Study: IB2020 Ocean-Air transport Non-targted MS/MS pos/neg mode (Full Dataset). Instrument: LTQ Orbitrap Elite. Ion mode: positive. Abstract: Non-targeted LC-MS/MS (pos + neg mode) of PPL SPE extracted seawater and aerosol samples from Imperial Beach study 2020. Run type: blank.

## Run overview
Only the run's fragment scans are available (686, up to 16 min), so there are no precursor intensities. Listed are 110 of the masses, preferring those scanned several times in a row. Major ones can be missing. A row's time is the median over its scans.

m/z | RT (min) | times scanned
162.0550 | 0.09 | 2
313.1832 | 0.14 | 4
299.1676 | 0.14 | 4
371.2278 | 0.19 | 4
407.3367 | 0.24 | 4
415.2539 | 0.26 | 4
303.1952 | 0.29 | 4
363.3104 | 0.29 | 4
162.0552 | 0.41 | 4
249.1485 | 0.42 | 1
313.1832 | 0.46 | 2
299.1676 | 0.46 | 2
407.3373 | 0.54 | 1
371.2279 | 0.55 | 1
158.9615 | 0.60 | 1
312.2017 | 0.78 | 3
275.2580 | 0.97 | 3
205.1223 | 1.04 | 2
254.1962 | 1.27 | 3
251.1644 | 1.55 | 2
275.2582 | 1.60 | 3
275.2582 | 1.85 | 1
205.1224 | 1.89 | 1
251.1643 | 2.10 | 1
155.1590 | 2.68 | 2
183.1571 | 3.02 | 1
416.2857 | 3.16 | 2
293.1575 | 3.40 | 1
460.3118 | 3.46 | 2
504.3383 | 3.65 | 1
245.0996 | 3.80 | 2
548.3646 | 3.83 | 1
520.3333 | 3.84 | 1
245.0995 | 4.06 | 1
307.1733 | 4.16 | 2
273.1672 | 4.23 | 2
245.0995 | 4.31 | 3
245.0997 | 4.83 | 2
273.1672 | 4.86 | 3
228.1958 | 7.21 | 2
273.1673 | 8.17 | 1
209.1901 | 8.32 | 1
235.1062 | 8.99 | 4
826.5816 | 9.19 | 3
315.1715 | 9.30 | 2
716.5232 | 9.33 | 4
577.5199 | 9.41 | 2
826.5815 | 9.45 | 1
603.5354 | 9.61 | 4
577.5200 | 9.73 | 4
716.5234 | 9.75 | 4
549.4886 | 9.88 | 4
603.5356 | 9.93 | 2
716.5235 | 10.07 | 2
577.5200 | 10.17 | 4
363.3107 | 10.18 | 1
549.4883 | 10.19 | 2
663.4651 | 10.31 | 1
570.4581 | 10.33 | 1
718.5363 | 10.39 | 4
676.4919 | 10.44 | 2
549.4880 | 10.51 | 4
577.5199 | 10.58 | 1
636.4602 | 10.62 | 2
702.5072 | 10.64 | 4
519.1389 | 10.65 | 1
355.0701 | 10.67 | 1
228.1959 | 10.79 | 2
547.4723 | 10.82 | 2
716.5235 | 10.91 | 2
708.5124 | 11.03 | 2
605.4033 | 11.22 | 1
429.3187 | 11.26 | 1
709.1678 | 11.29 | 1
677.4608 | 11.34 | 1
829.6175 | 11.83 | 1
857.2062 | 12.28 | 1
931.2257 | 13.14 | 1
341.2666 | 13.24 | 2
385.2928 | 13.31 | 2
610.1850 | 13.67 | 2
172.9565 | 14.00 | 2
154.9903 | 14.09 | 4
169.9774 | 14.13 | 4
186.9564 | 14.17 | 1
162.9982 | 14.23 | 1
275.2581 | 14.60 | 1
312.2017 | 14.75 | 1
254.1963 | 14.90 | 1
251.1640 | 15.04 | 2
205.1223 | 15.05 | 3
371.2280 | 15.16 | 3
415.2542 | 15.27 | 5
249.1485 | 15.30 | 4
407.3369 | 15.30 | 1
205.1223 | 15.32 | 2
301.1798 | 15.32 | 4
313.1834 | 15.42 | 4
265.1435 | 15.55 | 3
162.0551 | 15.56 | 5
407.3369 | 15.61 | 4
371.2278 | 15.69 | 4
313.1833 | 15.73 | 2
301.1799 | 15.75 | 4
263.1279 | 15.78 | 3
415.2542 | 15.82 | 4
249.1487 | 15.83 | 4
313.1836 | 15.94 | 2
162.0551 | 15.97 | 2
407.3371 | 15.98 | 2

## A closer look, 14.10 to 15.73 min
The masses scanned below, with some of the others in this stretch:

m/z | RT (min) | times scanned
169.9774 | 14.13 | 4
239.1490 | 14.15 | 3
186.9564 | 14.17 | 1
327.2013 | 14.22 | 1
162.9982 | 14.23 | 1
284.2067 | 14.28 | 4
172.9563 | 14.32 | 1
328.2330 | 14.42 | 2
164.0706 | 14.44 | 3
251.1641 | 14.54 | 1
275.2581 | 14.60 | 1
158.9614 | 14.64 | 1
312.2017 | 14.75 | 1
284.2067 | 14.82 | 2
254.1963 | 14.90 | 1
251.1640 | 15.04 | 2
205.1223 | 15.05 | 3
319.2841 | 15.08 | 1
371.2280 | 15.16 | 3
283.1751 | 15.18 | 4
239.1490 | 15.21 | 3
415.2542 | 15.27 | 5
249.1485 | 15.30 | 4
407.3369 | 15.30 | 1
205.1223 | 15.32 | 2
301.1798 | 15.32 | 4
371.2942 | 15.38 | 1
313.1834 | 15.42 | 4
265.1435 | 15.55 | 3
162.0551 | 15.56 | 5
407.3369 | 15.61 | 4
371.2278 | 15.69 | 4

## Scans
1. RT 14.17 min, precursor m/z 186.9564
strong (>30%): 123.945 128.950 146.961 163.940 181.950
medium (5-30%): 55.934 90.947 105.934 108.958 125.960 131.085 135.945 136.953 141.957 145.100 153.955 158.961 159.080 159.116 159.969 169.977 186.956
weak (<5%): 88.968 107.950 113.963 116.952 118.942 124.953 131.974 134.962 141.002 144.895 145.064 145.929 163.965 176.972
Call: Reads as inorganic or metal-containing ion. Estimated probability 0.80.

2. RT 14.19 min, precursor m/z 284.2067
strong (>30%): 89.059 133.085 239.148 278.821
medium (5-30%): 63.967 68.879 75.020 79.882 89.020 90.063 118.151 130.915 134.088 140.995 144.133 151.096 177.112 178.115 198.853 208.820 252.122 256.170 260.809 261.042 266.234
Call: Tentative composition C12H30NO6+. The call may need more than this one scan. Estimated probability 0.67.
Assigned peaks:
- 89.059 C4H9O2+
- 133.085 C6H13O3+
- 151.096 C6H15O4+
- 239.148 C10H23O6+

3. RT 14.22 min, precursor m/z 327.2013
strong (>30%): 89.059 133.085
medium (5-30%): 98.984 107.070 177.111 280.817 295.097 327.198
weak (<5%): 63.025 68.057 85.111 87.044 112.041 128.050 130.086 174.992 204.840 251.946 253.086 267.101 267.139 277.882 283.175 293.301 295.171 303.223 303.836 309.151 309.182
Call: Likely heptaethylene glycol, OCCOCCOCCOCCOCCOCCOCCO or a close isomer (C14H30O8, [M+H]+). Estimated probability 0.81.
Assigned peaks:
- 89.059 C4H9O2+
- 107.070 C4H11O3+
- 133.085 C6H13O3+
- 177.111 C8H17O4+
- 327.198 precursor
Structure candidates for C14H30O8 [M+H]+, most likely first:
- heptaethylene glycol, OCCOCCOCCOCCOCCOCCOCCO (44%)
- none of these (56%)

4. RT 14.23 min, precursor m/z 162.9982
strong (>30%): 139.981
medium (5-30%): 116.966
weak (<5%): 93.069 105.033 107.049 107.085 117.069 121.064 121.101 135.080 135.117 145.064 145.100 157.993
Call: Reads as inorganic or metal-containing ion. Estimated probability 0.80.

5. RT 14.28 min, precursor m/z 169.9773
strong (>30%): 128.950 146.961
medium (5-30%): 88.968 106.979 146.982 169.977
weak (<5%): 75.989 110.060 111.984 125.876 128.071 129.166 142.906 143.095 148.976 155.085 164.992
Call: Reads as inorganic or metal-containing ion. Estimated probability 0.80.

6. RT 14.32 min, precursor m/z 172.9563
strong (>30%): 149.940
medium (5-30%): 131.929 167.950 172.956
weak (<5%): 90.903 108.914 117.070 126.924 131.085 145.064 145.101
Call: Reads as inorganic or metal-containing ion. Estimated probability 0.80.

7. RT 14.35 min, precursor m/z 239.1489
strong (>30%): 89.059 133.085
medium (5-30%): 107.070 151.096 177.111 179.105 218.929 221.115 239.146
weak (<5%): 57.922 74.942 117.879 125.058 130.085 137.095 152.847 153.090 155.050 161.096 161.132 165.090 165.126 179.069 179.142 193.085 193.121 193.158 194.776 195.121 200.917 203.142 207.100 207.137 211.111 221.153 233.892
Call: Likely pentaethylene glycol, OCCOCCOCCOCCOCCO or a close isomer (C10H22O6, [M+H]+). Estimated probability 0.79. Likely class: Organooxygen compounds.
Assigned peaks:
- 89.059 C4H9O2+
- 107.070 C4H11O3+
- 133.085 C6H13O3+
- 151.096 C6H15O4+
- 177.111 C8H17O4+
- 195.121 C8H19O5+
- 239.146 precursor
Structure candidates for C10H22O6 [M+H]+, most likely first:
- pentaethylene glycol, OCCOCCOCCOCCOCCO (43%)
- none of these (57%)

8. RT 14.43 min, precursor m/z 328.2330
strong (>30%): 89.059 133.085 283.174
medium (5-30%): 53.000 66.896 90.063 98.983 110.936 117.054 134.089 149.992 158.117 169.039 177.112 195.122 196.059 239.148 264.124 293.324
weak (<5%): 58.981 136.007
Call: [M+NH4]+ of C14H30O7; best candidate, uncertain: CCOCCOCCOCCOCCOCCOCCO. Estimated probability 0.60. Likely class: Organooxygen compounds.
Assigned peaks:
- 89.059 C4H9O2+
- 117.054 C5H9O3+
- 133.085 C6H13O3+
- 158.117 C8H16NO2+
- 177.112 C8H17O4+
- 195.122 C8H19O5+
- 239.148 C10H23O6+
- 283.174 C12H27O7+
Structure candidates for C14H30O7 [M+NH4]+, most likely first:
- CCOCCOCCOCCOCCOCCOCCO (60%)
- none of these (40%)

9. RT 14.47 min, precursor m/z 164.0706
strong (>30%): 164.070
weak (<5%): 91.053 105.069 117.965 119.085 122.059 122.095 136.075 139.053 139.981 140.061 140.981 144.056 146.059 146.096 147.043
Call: Tentative composition C9H10NO2+.

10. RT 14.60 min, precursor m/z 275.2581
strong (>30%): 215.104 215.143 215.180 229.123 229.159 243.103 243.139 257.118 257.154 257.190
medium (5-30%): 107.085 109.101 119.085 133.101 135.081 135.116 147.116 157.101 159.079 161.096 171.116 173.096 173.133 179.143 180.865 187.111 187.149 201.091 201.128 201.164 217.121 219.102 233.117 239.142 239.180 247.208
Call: No formula scored well. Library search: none.

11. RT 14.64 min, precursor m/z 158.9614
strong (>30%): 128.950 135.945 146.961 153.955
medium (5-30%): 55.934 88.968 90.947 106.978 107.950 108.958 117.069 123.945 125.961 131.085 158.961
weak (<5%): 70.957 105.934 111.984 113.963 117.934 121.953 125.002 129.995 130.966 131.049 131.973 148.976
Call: Reads as salt cluster ion. Estimated probability 0.80.

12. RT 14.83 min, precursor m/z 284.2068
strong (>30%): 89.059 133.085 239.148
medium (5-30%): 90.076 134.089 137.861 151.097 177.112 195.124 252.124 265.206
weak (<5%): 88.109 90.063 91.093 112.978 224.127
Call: C12H30NO6+; most likely C12H26O6 as [M+NH4]+. No structure assigned. Estimated probability 0.84. Likely class: Organooxygen compounds. A better scan would help confirm this.
Assigned peaks:
- 89.059 C4H9O2+
- 133.085 C6H13O3+
- 239.148 C10H23O6+
Structure candidates for C12H26O6 [M+NH4]+, most likely first:
- 3,6,9,12,15-Pentaoxaheptadecan-1-ol, CCOCCOCCOCCOCCOCCO (44%)
- none of these (56%)

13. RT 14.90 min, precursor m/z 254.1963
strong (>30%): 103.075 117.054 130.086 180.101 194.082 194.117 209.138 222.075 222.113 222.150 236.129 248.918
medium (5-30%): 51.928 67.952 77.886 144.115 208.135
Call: Tentative composition C11H28NO5+. A better scan would help confirm this.

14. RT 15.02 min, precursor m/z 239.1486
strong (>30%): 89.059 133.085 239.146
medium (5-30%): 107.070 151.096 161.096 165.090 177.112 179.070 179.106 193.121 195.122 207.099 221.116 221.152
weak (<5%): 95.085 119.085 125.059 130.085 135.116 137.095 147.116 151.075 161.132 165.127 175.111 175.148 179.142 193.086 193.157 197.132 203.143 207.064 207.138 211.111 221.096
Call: Likely pentaethylene glycol, OCCOCCOCCOCCOCCO or a close isomer (C10H22O6, [M+H]+). Estimated probability 0.77. Likely class: Organooxygen compounds.
Assigned peaks:
- 89.059 C4H9O2+
- 107.070 C4H11O3+
- 133.085 C6H13O3+
- 151.096 C6H15O4+
- 177.112 C8H17O4+
- 195.122 C8H19O5+
- 239.146 precursor
Structure candidates for C10H22O6 [M+H]+, most likely first:
- pentaethylene glycol, OCCOCCOCCOCCOCCO (42%)
- none of these (58%)

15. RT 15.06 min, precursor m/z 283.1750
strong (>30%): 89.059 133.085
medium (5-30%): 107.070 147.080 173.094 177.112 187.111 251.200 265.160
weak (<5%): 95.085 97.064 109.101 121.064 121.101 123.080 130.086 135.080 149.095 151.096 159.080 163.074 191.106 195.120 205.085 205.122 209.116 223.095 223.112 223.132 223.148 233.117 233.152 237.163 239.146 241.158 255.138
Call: Candidate ion formulas, none certain: C12H27O7+ 0.60. Top candidate: [M+H]+ of C12H26O7. Under C12H27O7+: fragment formulas: 177.112 C8H17O4+, 147.080 C10H11O+, 135.080 C9H11O+, 133.085 C6H13O3+, 123.080 C8H11O+, 121.101 C9H13+, 109.101 C8H13+, 107.070 C4H11O3+, 97.064 C6H9O+, 89.059 C4H9O2+. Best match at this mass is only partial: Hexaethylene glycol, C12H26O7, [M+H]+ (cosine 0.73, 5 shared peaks).

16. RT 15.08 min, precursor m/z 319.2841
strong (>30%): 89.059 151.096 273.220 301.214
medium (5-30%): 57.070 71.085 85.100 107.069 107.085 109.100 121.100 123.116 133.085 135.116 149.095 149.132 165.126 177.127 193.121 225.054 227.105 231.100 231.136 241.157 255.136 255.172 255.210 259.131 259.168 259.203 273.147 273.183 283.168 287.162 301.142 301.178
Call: Likely Triethylene Glycol Monododecyl Ether, CCCCCCCCCCCCOCCOCCOCCO or a close isomer (C18H38O4, [M+H]+).

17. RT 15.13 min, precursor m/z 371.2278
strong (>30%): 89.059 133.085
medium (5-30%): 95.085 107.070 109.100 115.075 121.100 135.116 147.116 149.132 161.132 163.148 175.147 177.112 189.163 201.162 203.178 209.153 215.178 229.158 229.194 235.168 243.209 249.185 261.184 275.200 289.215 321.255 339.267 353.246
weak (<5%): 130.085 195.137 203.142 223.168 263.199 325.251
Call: Tentative composition C16H35O9+. Estimated probability 0.80.
Assigned peaks:
- 89.059 C4H9O2+
- 95.085 C7H11+
- 107.070 C4H11O3+
- 109.100 C8H13+
- 115.075 C6H11O2+
- 121.100 C9H13+
- 133.085 C6H13O3+
- 135.116 C10H15+
- 147.116 C11H15+
- 149.132 C11H17+
- 161.132 C12H17+
- 163.148 C12H19+
- 175.147 C13H19+
- 177.112 C8H17O4+
- 189.163 C14H21+
- 201.162 C15H21+
- 203.142 C14H19O+
- 203.178 C15H23+
- 209.153 C13H21O2+
- 223.168 C14H23O2+
- 235.168 C15H23O2+

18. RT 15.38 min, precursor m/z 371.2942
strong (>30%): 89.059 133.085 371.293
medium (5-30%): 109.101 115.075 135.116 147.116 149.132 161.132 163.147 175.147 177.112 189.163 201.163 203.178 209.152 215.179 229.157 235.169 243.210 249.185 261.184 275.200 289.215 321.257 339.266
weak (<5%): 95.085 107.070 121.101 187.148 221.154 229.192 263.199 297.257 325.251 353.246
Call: Likely Methyl Deoxycholate, COC(=O)CCC(C)C1CCC2C3CCC4CC(O)CCC4(C)C3CC(O)C12C or a close isomer (C25H42O4, [M+H-2H2O]+). Estimated probability 0.74. Likely class: Steroids and steroid derivatives.
Assigned peaks:
- 95.085 C7H11+
- 109.101 C8H13+
- 115.075 C6H11O2+
- 121.101 C9H13+
- 135.116 C10H15+
- 147.116 C11H15+
- 149.132 C11H17+
- 161.132 C12H17+
- 163.147 C12H19+
- 175.147 C13H19+
- 187.148 C14H19+
- 189.163 C14H21+
- 201.163 C15H21+
- 203.178 C15H23+
- 209.152 C13H21O2+
- 215.179 C16H23+
- 229.157 C16H21O+
- 235.169 C15H23O2+
- 243.210 C18H27+
- 261.184 C17H25O2+
- 263.199 C17H27O2+
- 275.200 C18H27O2+
- 289.215 C19H29O2+
- 297.257 C22H33+
- 321.257 C24H33+
- 325.251 C23H33O+
- 339.266 C24H35O+
- 371.293 precursor
Structure candidates for C25H42O4 [M+H-2H2O]+, most likely first:
- Methyl Deoxycholate, COC(=O)CCC(C)C1CCC2C3CCC4CC(O)CCC4(C)C3CC(O)C12C (13%)
- COC(=O)CCC(C)C1CCC2C3C(O)CC4CC(O)CCC4(C)C3CCC12C (4%)
- none of these (83%)

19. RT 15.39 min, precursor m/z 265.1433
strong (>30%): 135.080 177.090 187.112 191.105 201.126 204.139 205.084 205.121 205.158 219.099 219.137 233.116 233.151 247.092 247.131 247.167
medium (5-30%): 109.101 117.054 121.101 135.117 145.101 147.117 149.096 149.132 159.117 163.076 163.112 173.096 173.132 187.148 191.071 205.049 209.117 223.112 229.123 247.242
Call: C15H21O4+; most likely C15H20O4 as [M+H]+. No structure assigned. Estimated probability 0.80.
Assigned peaks:
- 109.101 C8H13+
- 117.054 C5H9O3+
- 121.101 C9H13+
- 135.080 C9H11O+
- 135.117 C10H15+
- 145.101 C11H13+
- 149.096 C10H13O+
- 149.132 C11H17+
- 159.117 C12H15+
- 173.096 C12H13O+
- 173.132 C13H17+
- 177.090 C11H13O2+
- 191.105 C12H15O2+
- 201.126 C14H17O+
- 205.084 C12H13O3+
- 205.121 C13H17O2+
- 209.117 C12H17O3+
- 219.137 C14H19O2+
- 233.116 C14H17O3+
- 247.131 C15H19O3+

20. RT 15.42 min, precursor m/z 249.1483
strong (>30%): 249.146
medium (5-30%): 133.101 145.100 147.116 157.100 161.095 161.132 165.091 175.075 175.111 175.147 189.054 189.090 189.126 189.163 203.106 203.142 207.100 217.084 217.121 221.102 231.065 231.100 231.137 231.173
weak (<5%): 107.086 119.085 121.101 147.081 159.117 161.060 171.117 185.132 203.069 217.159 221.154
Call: C15H21O3+; most likely C15H20O3 as [M+H]+. No structure assigned. Estimated probability 0.83.
Assigned peaks:
- 107.086 C8H11+
- 119.085 C9H11+
- 121.101 C9H13+
- 133.101 C10H13+
- 145.100 C11H13+
- 147.116 C11H15+
- 157.100 C12H13+
- 159.117 C12H15+
- 161.060 C10H9O2+
- 161.095 C11H13O+
- 161.132 C12H17+
- 165.091 C10H13O2+
- 171.117 C13H15+
- 175.075 C11H11O2+
- 175.111 C12H15O+
- 175.147 C13H19+
- 185.132 C14H17+
- 189.090 C12H13O2+
- 189.126 C13H17O+
- 203.106 C13H15O2+
- 203.142 C14H19O+
- 207.100 C12H15O3+
- 217.121 C14H17O2+
- 231.137 C15H19O2+
- 249.146 precursor

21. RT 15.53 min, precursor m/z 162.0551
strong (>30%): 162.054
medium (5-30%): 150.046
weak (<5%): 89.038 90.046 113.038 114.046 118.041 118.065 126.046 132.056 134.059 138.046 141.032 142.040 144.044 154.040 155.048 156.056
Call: The ion is C9H8NO2+.

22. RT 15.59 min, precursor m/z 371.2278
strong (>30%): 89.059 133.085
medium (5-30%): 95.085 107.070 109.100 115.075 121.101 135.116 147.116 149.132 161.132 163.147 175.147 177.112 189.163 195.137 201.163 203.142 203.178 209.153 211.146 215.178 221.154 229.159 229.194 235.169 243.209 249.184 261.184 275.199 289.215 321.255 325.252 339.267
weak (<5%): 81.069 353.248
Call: [M+H]+ of C16H34O9; best candidate, uncertain: Octaethylene glycol, OCCOCCOCCOCCOCCOCCOCCOCCO. Estimated probability 0.53.
Assigned peaks:
- 81.069 C6H9+
- 89.059 C4H9O2+
- 95.085 C7H11+
- 107.070 C4H11O3+
- 109.100 C8H13+
- 115.075 C6H11O2+
- 121.101 C9H13+
- 133.085 C6H13O3+
- 135.116 C10H15+
- 147.116 C11H15+
- 149.132 C11H17+
- 161.132 C12H17+
- 163.147 C12H19+
- 175.147 C13H19+
- 177.112 C8H17O4+
- 189.163 C14H21+
- 195.137 C12H19O2+
- 201.163 C15H21+
- 203.142 C14H19O+
- 203.178 C15H23+
- 209.153 C13H21O2+
- 235.169 C15H23O2+
Structure candidates for C16H34O9 [M+H]+, most likely first:
- Octaethylene glycol, OCCOCCOCCOCCOCCOCCOCCOCCO (53%)
- none of these (47%)

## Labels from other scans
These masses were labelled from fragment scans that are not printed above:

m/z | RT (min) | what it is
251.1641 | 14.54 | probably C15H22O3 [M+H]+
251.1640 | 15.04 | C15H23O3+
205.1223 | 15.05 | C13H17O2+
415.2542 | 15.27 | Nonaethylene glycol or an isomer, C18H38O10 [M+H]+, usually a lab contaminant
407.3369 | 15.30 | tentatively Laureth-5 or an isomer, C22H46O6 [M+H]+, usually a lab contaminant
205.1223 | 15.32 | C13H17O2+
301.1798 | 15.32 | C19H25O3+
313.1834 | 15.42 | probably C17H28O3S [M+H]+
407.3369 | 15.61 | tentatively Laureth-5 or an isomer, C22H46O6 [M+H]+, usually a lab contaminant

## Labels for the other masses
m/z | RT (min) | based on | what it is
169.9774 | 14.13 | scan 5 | probably an inorganic or metal-containing ion
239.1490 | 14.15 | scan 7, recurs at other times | likely pentaethylene glycol or an isomer, C10H22O6 [M+H]+, usually a lab contaminant (perhaps background, or a peak's tail)
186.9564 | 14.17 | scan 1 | probably an inorganic or metal-containing ion
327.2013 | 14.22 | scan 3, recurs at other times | likely heptaethylene glycol or an isomer, C14H30O8 [M+H]+, usually a lab contaminant (perhaps background, or a peak's tail)
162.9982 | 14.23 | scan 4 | probably an inorganic or metal-containing ion
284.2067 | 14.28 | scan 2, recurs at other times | tentatively C12H30NO6+ (perhaps background, or a peak's tail)
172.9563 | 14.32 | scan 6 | probably an inorganic or metal-containing ion
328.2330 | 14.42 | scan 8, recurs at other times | tentatively CCOCCOCCOCCOCCOCCOCCO, C14H30O7 [M+NH4]+, usually a lab contaminant (perhaps background, or a peak's tail)
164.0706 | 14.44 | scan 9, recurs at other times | tentatively C9H10NO2+ (perhaps background, or a peak's tail)
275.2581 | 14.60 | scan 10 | unassigned
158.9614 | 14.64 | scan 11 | probably a salt cluster ion
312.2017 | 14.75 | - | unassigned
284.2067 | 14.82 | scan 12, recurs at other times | probably C12H26O6 [M+NH4]+ (perhaps background, or a peak's tail)
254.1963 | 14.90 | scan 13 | tentatively C11H28NO5+
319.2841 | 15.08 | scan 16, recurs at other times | likely Triethylene Glycol Monododecyl Ether or an isomer, C18H38O4 [M+H]+, usually a lab contaminant (perhaps background, or a peak's tail)
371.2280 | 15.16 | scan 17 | tentatively C16H35O9+
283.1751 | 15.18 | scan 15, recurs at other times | unassigned (perhaps background, or a peak's tail)
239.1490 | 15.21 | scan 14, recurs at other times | likely pentaethylene glycol or an isomer, C10H22O6 [M+H]+, usually a lab contaminant (perhaps background, or a peak's tail)
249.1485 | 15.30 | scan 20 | probably C15H20O3 [M+H]+
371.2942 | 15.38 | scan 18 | likely Methyl Deoxycholate or an isomer, C25H42O4 [M+H-2H2O]+
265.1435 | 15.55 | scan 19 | probably C15H20O4 [M+H]+
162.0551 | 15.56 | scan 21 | probably C9H8NO2+
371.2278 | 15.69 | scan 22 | tentatively Octaethylene glycol, C16H34O9 [M+H]+, usually a lab contaminant